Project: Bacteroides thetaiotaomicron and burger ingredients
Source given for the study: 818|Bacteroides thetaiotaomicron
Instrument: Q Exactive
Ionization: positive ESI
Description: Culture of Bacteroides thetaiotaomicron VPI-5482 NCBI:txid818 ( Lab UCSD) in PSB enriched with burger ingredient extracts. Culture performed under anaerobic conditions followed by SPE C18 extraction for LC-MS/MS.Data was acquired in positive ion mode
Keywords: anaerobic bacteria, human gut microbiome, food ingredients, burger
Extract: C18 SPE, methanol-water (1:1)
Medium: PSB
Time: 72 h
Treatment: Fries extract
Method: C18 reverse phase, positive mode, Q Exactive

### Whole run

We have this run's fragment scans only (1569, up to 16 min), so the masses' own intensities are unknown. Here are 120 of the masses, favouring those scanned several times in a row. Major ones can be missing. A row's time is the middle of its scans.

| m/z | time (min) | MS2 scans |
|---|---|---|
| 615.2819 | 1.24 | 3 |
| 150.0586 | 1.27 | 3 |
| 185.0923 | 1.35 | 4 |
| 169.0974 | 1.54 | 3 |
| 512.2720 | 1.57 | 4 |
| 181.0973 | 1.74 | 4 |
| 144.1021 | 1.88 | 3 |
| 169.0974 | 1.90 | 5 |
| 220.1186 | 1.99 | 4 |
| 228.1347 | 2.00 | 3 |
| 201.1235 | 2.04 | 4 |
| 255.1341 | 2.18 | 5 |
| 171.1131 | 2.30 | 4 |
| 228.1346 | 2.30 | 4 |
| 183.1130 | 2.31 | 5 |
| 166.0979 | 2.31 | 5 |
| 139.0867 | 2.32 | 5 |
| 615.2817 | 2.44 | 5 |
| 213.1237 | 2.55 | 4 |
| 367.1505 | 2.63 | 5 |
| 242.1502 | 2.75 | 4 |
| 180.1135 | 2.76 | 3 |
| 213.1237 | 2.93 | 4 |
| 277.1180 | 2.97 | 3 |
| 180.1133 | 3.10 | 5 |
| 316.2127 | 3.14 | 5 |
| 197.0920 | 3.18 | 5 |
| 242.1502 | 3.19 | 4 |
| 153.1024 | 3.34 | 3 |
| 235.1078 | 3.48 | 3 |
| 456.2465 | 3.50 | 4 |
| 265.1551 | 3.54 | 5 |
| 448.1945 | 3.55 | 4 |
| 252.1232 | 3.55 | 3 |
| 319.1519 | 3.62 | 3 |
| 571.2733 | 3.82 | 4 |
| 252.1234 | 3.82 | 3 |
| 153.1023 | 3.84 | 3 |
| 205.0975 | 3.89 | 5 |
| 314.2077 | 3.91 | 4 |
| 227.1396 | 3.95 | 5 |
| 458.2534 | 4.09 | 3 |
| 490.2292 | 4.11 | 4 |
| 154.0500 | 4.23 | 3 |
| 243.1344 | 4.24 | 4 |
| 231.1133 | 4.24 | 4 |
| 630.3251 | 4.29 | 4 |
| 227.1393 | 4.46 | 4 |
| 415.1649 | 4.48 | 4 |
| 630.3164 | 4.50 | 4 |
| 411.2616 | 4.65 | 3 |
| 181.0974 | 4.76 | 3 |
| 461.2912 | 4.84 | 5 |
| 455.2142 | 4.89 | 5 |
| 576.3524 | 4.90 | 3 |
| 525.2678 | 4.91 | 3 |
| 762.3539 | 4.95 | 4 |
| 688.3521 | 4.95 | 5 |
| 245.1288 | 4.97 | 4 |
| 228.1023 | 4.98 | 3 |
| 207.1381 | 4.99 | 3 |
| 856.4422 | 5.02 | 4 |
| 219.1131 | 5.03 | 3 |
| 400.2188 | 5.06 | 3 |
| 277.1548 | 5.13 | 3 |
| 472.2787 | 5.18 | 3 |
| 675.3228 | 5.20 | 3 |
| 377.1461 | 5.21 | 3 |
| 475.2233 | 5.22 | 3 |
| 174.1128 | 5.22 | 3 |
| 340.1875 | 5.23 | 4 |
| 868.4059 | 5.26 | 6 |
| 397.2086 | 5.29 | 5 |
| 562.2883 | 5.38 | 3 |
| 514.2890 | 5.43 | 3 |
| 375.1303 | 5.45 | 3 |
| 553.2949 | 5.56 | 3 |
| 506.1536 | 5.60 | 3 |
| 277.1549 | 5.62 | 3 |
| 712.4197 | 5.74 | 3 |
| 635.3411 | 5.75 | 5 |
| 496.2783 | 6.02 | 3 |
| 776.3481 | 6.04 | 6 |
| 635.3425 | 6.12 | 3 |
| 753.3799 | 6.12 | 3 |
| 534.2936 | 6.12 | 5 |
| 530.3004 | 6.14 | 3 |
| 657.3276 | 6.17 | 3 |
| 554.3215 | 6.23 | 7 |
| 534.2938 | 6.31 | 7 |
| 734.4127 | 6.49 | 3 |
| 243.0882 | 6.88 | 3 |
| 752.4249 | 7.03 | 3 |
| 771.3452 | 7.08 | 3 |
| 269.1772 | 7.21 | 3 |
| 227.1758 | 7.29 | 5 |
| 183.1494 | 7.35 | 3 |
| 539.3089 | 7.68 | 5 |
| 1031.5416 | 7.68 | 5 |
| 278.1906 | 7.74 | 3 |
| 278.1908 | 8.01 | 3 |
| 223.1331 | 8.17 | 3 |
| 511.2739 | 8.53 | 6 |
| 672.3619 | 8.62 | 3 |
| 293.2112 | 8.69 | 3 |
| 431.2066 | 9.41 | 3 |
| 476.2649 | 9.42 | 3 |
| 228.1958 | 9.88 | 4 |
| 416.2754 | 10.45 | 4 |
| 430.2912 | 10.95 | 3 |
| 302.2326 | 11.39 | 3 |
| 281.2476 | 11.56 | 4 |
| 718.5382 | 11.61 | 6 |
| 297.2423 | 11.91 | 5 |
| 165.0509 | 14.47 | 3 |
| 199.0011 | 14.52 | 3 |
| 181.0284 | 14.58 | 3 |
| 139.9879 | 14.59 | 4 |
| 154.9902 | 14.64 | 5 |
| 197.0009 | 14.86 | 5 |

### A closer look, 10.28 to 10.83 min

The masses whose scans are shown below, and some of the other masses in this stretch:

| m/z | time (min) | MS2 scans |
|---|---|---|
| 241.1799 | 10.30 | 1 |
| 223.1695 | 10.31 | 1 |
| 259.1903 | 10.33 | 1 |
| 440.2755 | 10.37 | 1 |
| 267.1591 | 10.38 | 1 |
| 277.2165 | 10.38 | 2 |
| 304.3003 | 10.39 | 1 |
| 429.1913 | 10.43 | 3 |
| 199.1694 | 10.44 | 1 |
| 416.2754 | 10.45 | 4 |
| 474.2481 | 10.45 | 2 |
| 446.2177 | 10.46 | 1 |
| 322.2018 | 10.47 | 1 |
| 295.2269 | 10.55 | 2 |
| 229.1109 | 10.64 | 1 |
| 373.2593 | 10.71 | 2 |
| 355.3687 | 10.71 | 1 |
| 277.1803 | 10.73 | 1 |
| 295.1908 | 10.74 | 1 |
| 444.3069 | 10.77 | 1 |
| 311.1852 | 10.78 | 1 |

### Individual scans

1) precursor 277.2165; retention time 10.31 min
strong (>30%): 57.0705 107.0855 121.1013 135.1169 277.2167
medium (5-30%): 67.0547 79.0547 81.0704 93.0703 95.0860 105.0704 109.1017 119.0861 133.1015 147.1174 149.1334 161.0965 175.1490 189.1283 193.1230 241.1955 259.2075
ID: The ion is C18H29O2+. Estimated probability 1.00. Class: Fatty Acyls.
Peak formulas, by exact mass:
- 277.2167: C18H29O2+ (precursor)
- 241.1955: C18H25+
- 193.1230: C12H17O2+
- 189.1283: C13H17O+
- 175.1490: C13H19+
- 161.0965: C11H13O+
- 149.1334: C11H17+
- 147.1174: C11H15+
- 135.1169: C10H15+
- 133.1015: C10H13+
- 121.1013: C9H13+
- 119.0861: C9H11+
- 109.1017: C8H13+
- 107.0855: C8H11+
- 105.0704: C8H9+
- 95.0860: C7H11+
- 93.0703: C7H9+
- 81.0704: C6H9+
- 79.0547: C6H7+
- 67.0547: C5H7+
- 57.0705: C4H9+

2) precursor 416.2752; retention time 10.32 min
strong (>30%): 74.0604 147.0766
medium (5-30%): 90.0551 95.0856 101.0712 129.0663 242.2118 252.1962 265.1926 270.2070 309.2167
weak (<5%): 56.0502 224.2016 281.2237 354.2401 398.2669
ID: Likely formula C20H37N3O6 ([M+H]+, ion C20H38N3O6+). Estimated probability 0.98.
Peak formulas, by exact mass:
- 398.2669: C20H36N3O5+
- 309.2167: C17H29N2O3+
- 281.2237: C16H29N2O2+
- 270.2070: C15H28NO3+
- 265.1926: C15H25N2O2+
- 252.1962: C15H26NO2+
- 242.2118: C14H28NO2+
- 147.0766: C5H11N2O3+
- 129.0663: C5H9N2O2+
- 101.0712: C4H9N2O+
- 95.0856: C7H11+
- 90.0551: C3H8NO2+
- 74.0604: C3H8NO+
- 56.0502: C3H6N+

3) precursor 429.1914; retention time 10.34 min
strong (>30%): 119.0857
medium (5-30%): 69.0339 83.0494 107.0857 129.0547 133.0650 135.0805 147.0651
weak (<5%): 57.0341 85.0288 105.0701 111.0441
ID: The ion is C24H29O7+. Estimated probability 0.94.
Peak formulas, by exact mass:
- 147.0651: C6H11O4+
- 135.0805: C9H11O+
- 133.0650: C9H9O+
- 129.0547: C6H9O3+
- 119.0857: C9H11+
- 107.0857: C8H11+
- 105.0701: C8H9+
- 85.0288: C4H5O2+
- 83.0494: C5H7O+
- 69.0339: C4H5O+

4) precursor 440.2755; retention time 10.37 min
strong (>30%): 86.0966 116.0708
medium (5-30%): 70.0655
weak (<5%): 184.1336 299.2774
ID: Likely formula C22H37N3O6 ([M+H]+, ion C22H38N3O6+). Estimated probability 0.93. Class: Carboxylic acids and derivatives.
Peak formulas, by exact mass:
- 184.1336: C10H18NO2+
- 116.0708: C5H10NO2+
- 86.0966: C5H12N+
- 70.0655: C4H8N+

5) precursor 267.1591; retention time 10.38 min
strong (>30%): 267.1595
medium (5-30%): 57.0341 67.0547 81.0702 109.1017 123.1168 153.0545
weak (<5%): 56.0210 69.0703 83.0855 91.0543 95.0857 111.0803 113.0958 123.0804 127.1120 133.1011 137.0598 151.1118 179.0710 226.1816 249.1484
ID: The ion is C15H23O4+. Estimated probability 1.00.
Peak formulas, by exact mass:
- 267.1595: C15H23O4+ (precursor)
- 249.1484: C15H21O3+
- 179.0710: C10H11O3+
- 153.0545: C8H9O3+
- 151.1118: C10H15O+
- 137.0598: C8H9O2+
- 133.1011: C10H13+
- 127.1120: C8H15O+
- 123.1168: C9H15+
- 123.0804: C8H11O+
- 113.0958: C7H13O+
- 111.0803: C7H11O+
- 109.1017: C8H13+
- 95.0857: C7H11+
- 91.0543: C7H7+
- 83.0855: C6H11+
- 81.0702: C6H9+
- 69.0703: C5H9+
- 67.0547: C5H7+
- 57.0341: C3H5O+

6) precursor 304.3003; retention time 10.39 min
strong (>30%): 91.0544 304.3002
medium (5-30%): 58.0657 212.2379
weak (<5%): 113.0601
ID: The ion is C21H38N+. Estimated probability 1.00.
Peak formulas, by exact mass:
- 304.3002: C21H38N+ (precursor)
- 212.2379: C14H30N+
- 91.0544: C7H7+
- 58.0657: C3H8N+

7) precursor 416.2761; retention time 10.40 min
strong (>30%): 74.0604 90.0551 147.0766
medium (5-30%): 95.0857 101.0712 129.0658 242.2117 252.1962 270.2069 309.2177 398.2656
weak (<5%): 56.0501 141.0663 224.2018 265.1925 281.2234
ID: Likely formula C20H37N3O6 ([M+H]+, ion C20H38N3O6+). Estimated probability 0.98.
Peak formulas, by exact mass:
- 398.2656: C20H36N3O5+
- 309.2177: C17H29N2O3+
- 281.2234: C16H29N2O2+
- 270.2069: C15H28NO3+
- 252.1962: C15H26NO2+
- 242.2117: C14H28NO2+
- 147.0766: C5H11N2O3+
- 129.0658: C5H9N2O2+
- 101.0712: C4H9N2O+
- 95.0857: C7H11+
- 90.0551: C3H8NO2+
- 74.0604: C3H8NO+
- 56.0501: C3H6N+

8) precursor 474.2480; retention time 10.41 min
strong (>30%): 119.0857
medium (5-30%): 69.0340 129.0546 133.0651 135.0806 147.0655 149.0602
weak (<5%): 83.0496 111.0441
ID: Low-mass fragments fit 147.0655 C6H11O4+, 135.0806 C9H11O+, 129.0546 C6H9O3+, 119.0857 C9H11+, 69.0340 C4H5O+. Tentative formulas, best first: C26H36NO7+ 0.43. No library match.

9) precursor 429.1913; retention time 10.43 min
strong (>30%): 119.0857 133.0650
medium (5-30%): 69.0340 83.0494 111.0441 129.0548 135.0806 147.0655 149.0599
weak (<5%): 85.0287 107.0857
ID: The ion is C24H29O7+. Estimated probability 0.94.
Peak formulas, by exact mass:
- 149.0599: C9H9O2+
- 147.0655: C6H11O4+
- 135.0806: C9H11O+
- 133.0650: C9H9O+
- 129.0548: C6H9O3+
- 119.0857: C9H11+
- 111.0441: C6H7O2+
- 107.0857: C8H11+
- 85.0287: C4H5O2+
- 83.0494: C5H7O+
- 69.0340: C4H5O+

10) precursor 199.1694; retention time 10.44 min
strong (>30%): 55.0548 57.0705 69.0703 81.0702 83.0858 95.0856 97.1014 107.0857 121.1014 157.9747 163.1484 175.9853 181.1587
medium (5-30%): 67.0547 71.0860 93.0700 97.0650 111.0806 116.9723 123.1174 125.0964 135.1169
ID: The ion is C12H23O2+. Estimated probability 1.00.
Peak formulas, by exact mass:
- 181.1587: C12H21O+
- 163.1484: C12H19+
- 135.1169: C10H15+
- 125.0964: C8H13O+
- 123.1174: C9H15+
- 121.1014: C9H13+
- 111.0806: C7H11O+
- 107.0857: C8H11+
- 97.1014: C7H13+
- 97.0650: C6H9O+
- 95.0856: C7H11+
- 93.0700: C7H9+
- 83.0858: C6H11+
- 81.0702: C6H9+
- 71.0860: C5H11+
- 69.0703: C5H9+
- 67.0547: C5H7+
- 57.0705: C4H9+
- 55.0548: C4H7+
Chance of each structure:
- 0.09 5-Dodecanolide, CCCCCCCC1CCCC(=O)O1 as [M+H]+
- 0.06 3-hydroxylauric acid, CCCCCCCCCC(O)CC(=O)O as [M+H-H2O]+
- 0.04 12-Hydroxy lauric acid, O=C(O)CCCCCCCCCCCO as [M+H-H2O]+
- 0.81 other

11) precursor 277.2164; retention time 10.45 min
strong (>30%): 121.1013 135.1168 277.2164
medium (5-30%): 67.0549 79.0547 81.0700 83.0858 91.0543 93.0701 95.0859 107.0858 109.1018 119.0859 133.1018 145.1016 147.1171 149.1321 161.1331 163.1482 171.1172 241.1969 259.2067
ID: The ion is C18H29O2+. Estimated probability 1.00.
Peak formulas, by exact mass:
- 277.2164: C18H29O2+ (precursor)
- 259.2067: C18H27O+
- 163.1482: C12H19+
- 161.1331: C12H17+
- 149.1321: C11H17+
- 147.1171: C11H15+
- 145.1016: C11H13+
- 135.1168: C10H15+
- 133.1018: C10H13+
- 121.1013: C9H13+
- 119.0859: C9H11+
- 109.1018: C8H13+
- 107.0858: C8H11+
- 95.0859: C7H11+
- 93.0701: C7H9+
- 91.0543: C7H7+
- 83.0858: C6H11+
- 81.0700: C6H9+
- 79.0547: C6H7+
- 67.0549: C5H7+

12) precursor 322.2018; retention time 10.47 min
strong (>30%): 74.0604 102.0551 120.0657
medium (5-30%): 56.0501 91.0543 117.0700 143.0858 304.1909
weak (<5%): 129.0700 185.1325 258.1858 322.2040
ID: Likely formula C18H27NO4 ([M+H]+, ion C18H28NO4+). Estimated probability 0.97. Class: Carboxylic acids and derivatives.
Peak formulas, by exact mass:
- 322.2040: C18H28NO4+ (precursor)
- 304.1909: C18H26NO3+
- 185.1325: C14H17+
- 143.0858: C11H11+
- 129.0700: C10H9+
- 120.0657: C4H10NO3+
- 117.0700: C9H9+
- 102.0551: C4H8NO2+
- 91.0543: C7H7+
- 74.0604: C3H8NO+
- 56.0501: C3H6N+
Chance of each structure for C18H27NO4 [M+H]+:
- 0.17 CC(O)C(NC(=O)CCCCCCCc1ccccc1)C(=O)O (in silico)
- 0.83 other

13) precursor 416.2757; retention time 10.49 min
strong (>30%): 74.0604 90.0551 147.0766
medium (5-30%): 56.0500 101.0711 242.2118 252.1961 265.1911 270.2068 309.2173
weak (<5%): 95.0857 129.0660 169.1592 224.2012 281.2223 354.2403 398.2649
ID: Likely formula C20H37N3O6 ([M+H]+, ion C20H38N3O6+). Estimated probability 0.98. Class: Carboxylic acids and derivatives.
Peak formulas, by exact mass:
- 398.2649: C20H36N3O5+
- 309.2173: C17H29N2O3+
- 281.2223: C16H29N2O2+
- 270.2068: C15H28NO3+
- 265.1911: C15H25N2O2+
- 252.1961: C15H26NO2+
- 242.2118: C14H28NO2+
- 147.0766: C5H11N2O3+
- 129.0660: C5H9N2O2+
- 101.0711: C4H9N2O+
- 95.0857: C7H11+
- 90.0551: C3H8NO2+
- 74.0604: C3H8NO+
- 56.0500: C3H6N+

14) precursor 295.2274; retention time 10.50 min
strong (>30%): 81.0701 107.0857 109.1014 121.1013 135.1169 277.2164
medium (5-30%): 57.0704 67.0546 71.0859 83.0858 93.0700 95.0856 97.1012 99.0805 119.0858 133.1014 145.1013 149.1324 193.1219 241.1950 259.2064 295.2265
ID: The ion is C18H31O3+. Estimated probability 1.00.
Peak formulas, by exact mass:
- 295.2265: C18H31O3+ (precursor)
- 277.2164: C18H29O2+
- 259.2064: C18H27O+
- 241.1950: C18H25+
- 193.1219: C12H17O2+
- 149.1324: C11H17+
- 145.1013: C11H13+
- 135.1169: C10H15+
- 133.1014: C10H13+
- 121.1013: C9H13+
- 119.0858: C9H11+
- 109.1014: C8H13+
- 107.0857: C8H11+
- 99.0805: C6H11O+
- 97.1012: C7H13+
- 95.0856: C7H11+
- 93.0700: C7H9+
- 83.0858: C6H11+
- 81.0701: C6H9+
- 71.0859: C5H11+
- 67.0546: C5H7+
- 57.0704: C4H9+

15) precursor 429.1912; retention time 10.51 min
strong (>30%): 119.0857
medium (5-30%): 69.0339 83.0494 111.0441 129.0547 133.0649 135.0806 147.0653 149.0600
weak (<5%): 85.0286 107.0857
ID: The ion is C24H29O7+. Estimated probability 0.94.
Peak formulas, by exact mass:
- 149.0600: C9H9O2+
- 147.0653: C6H11O4+
- 135.0806: C9H11O+
- 133.0649: C9H9O+
- 129.0547: C6H9O3+
- 119.0857: C9H11+
- 111.0441: C6H7O2+
- 107.0857: C8H11+
- 83.0494: C5H7O+
- 69.0339: C4H5O+

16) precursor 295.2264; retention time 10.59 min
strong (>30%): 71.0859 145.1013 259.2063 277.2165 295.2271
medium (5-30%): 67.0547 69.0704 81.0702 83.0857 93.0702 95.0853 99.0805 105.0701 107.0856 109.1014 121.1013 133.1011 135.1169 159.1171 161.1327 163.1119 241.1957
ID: The ion is C18H31O3+. Estimated probability 1.00.
Peak formulas, by exact mass:
- 295.2271: C18H31O3+ (precursor)
- 277.2165: C18H29O2+
- 259.2063: C18H27O+
- 241.1957: C18H25+
- 163.1119: C11H15O+
- 161.1327: C12H17+
- 159.1171: C12H15+
- 145.1013: C11H13+
- 135.1169: C10H15+
- 133.1011: C10H13+
- 121.1013: C9H13+
- 109.1014: C8H13+
- 107.0856: C8H11+
- 105.0701: C8H9+
- 99.0805: C6H11O+
- 95.0853: C7H11+
- 93.0702: C7H9+
- 83.0857: C6H11+
- 81.0702: C6H9+
- 71.0859: C5H11+
- 69.0704: C5H9+
- 67.0547: C5H7+

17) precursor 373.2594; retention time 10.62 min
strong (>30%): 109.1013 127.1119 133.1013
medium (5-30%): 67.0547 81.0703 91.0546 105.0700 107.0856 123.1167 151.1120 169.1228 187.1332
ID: The ion is C20H37O6+. Estimated probability 1.00.
Peak formulas, by exact mass:
- 187.1332: C10H19O3+
- 169.1228: C10H17O2+
- 151.1120: C10H15O+
- 133.1013: C10H13+
- 127.1119: C8H15O+
- 123.1167: C9H15+
- 109.1013: C8H13+
- 107.0856: C8H11+
- 105.0700: C8H9+
- 91.0546: C7H7+
- 81.0703: C6H9+
- 67.0547: C5H7+
Chance of each structure:
- 0.09 verbalactone, CCCCCC1CC(O)CC(=O)OC(CCCCC)CC(O)CC(=O)O1 as [M+H]+
- 0.04 4-Hydroxy-10-methyl-2-oxecanone, CC1CCCCCC(O)CC(=O)O1 as [2M+H]+
- 0.04 4-hydroxy-6-(3-methylbutyl)oxan-2-one, CC(C)CCC1CC(O)CC(=O)O1 as [2M+H]+
- 0.03 4-hydroxy-6-pentyloxan-2-one, CCCCCC1CC(O)CC(=O)O1 as [2M+H]+
- 0.80 other

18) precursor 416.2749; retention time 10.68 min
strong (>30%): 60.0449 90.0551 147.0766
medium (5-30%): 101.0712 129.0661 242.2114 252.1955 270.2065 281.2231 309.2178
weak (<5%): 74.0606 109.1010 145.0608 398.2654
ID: Likely formula C20H37N3O6 ([M+H]+, ion C20H38N3O6+). A better scan would help confirm this. Estimated probability 0.78.
Peak formulas, by exact mass:
- 398.2654: C20H36N3O5+
- 309.2178: C17H29N2O3+
- 281.2231: C16H29N2O2+
- 270.2065: C15H28NO3+
- 252.1955: C15H26NO2+
- 242.2114: C14H28NO2+
- 147.0766: C5H11N2O3+
- 129.0661: C5H9N2O2+
- 109.1010: C8H13+
- 101.0712: C4H9N2O+
- 90.0551: C3H8NO2+
- 74.0606: C3H8NO+
- 60.0449: C2H6NO+

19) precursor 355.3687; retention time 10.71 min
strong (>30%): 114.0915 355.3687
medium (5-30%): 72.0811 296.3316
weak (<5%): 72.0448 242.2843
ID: C22H46N2O, [M+H]+, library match (level 2). SMILES CCCCCCCCCCCCCCCCNCCCCNC(C)=O Chain isomers are possible.
Peak formulas, by exact mass:
- 355.3687: C22H47N2O+ (precursor)
- 296.3316: C20H42N+
- 242.2843: C16H36N+
- 114.0915: C6H12NO+
- 72.0811: C4H10N+
- 72.0448: C3H6NO+

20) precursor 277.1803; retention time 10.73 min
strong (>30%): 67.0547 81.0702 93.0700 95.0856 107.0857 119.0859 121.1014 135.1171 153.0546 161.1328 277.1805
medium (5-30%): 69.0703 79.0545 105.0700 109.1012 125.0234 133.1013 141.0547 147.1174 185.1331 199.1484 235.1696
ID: The ion is C17H25O3+. Estimated probability 1.00.
Peak formulas, by exact mass:
- 277.1805: C17H25O3+ (precursor)
- 235.1696: C15H23O2+
- 199.1484: C15H19+
- 185.1331: C14H17+
- 161.1328: C12H17+
- 153.0546: C8H9O3+
- 147.1174: C11H15+
- 141.0547: C7H9O3+
- 135.1171: C10H15+
- 133.1013: C10H13+
- 125.0234: C6H5O3+
- 121.1014: C9H13+
- 119.0859: C9H11+
- 109.1012: C8H13+
- 107.0857: C8H11+
- 105.0700: C8H9+
- 95.0856: C7H11+
- 93.0700: C7H9+
- 81.0702: C6H9+
- 79.0545: C6H7+
- 69.0703: C5H9+
- 67.0547: C5H7+

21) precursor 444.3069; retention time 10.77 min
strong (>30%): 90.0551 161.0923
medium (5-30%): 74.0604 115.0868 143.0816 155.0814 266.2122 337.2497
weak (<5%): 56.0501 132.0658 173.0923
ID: Best ion formula, uncertain: C22H42N3O6+. Estimated probability 0.79.
Peak formulas, by exact mass:
- 337.2497: C19H33N2O3+
- 266.2122: C16H28NO2+
- 161.0923: C6H13N2O3+
- 155.0814: C7H11N2O2+
- 143.0816: C6H11N2O2+
- 115.0868: C5H11N2O+
- 90.0551: C3H8NO2+
- 74.0604: C3H8NO+

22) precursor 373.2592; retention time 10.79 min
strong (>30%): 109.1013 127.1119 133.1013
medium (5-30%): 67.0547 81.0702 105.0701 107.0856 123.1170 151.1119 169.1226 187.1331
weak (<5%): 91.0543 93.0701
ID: The ion is C20H37O6+. Estimated probability 1.00.
Peak formulas, by exact mass:
- 187.1331: C10H19O3+
- 169.1226: C10H17O2+
- 151.1119: C10H15O+
- 133.1013: C10H13+
- 127.1119: C8H15O+
- 123.1170: C9H15+
- 109.1013: C8H13+
- 107.0856: C8H11+
- 105.0701: C8H9+
- 91.0543: C7H7+
- 81.0702: C6H9+
- 67.0547: C5H7+
Chance of each structure:
- 0.09 verbalactone, CCCCCC1CC(O)CC(=O)OC(CCCCC)CC(O)CC(=O)O1 as [M+H]+
- 0.04 4-Hydroxy-10-methyl-2-oxecanone, CC1CCCCCC(O)CC(=O)O1 as [2M+H]+
- 0.04 4-hydroxy-6-(3-methylbutyl)oxan-2-one, CC(C)CCC1CC(O)CC(=O)O1 as [2M+H]+
- 0.03 4-hydroxy-6-pentyloxan-2-one, CCCCCC1CC(O)CC(=O)O1 as [2M+H]+
- 0.80 other

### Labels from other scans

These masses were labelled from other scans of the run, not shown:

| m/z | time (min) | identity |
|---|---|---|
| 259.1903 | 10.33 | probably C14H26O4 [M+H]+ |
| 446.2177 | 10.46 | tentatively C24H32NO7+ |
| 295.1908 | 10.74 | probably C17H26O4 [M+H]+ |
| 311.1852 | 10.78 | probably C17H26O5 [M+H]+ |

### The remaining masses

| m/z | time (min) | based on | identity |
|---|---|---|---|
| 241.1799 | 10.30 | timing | probably [M+H-H2O]+ of the molecule that gives 259.1903 (C14H26O4) |
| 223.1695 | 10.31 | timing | probably [M+H-2H2O]+ of the molecule that gives 259.1903 (C14H26O4) |
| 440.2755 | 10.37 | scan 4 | probably C22H37N3O6 [M+H]+ |
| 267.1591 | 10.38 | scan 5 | C15H23O4+ |
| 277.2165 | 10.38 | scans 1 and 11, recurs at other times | C18H29O2+ (perhaps background, or a peak's tail) |
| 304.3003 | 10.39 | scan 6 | C21H38N+ |
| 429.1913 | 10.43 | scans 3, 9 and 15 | C24H29O7+ |
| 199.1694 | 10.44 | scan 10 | C12H23O2+ |
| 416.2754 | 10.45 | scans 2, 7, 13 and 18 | probably C20H37N3O6 [M+H]+ |
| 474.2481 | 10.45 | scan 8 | unlabelled |
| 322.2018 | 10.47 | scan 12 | probably C18H27NO4 [M+H]+ |
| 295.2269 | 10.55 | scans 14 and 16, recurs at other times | C18H31O3+ (perhaps background, or a peak's tail) |
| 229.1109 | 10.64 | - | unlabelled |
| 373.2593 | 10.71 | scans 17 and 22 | C20H37O6+ |
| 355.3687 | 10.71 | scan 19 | putatively CCCCCCCCCCCCCCCCNCCCCNC(C)=O or an isomer, C22H46N2O [M+H]+, usually a lab contaminant |
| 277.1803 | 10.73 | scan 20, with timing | probably [M+H-H2O]+ of the molecule that gives 295.1908 (C17H26O4) |
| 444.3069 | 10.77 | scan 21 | tentatively C22H42N3O6+ |

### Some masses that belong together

- At 10.33 min, 3 masses probably come from one molecule, C14H26O4: 259.1903 [M+H]+, 241.1799 [M+H-H2O]+ and 223.1695 [M+H-2H2O]+.
- At 10.74 min, 2 masses probably come from one molecule, C17H26O4: 295.1908 [M+H]+ and 277.1803 [M+H-H2O]+.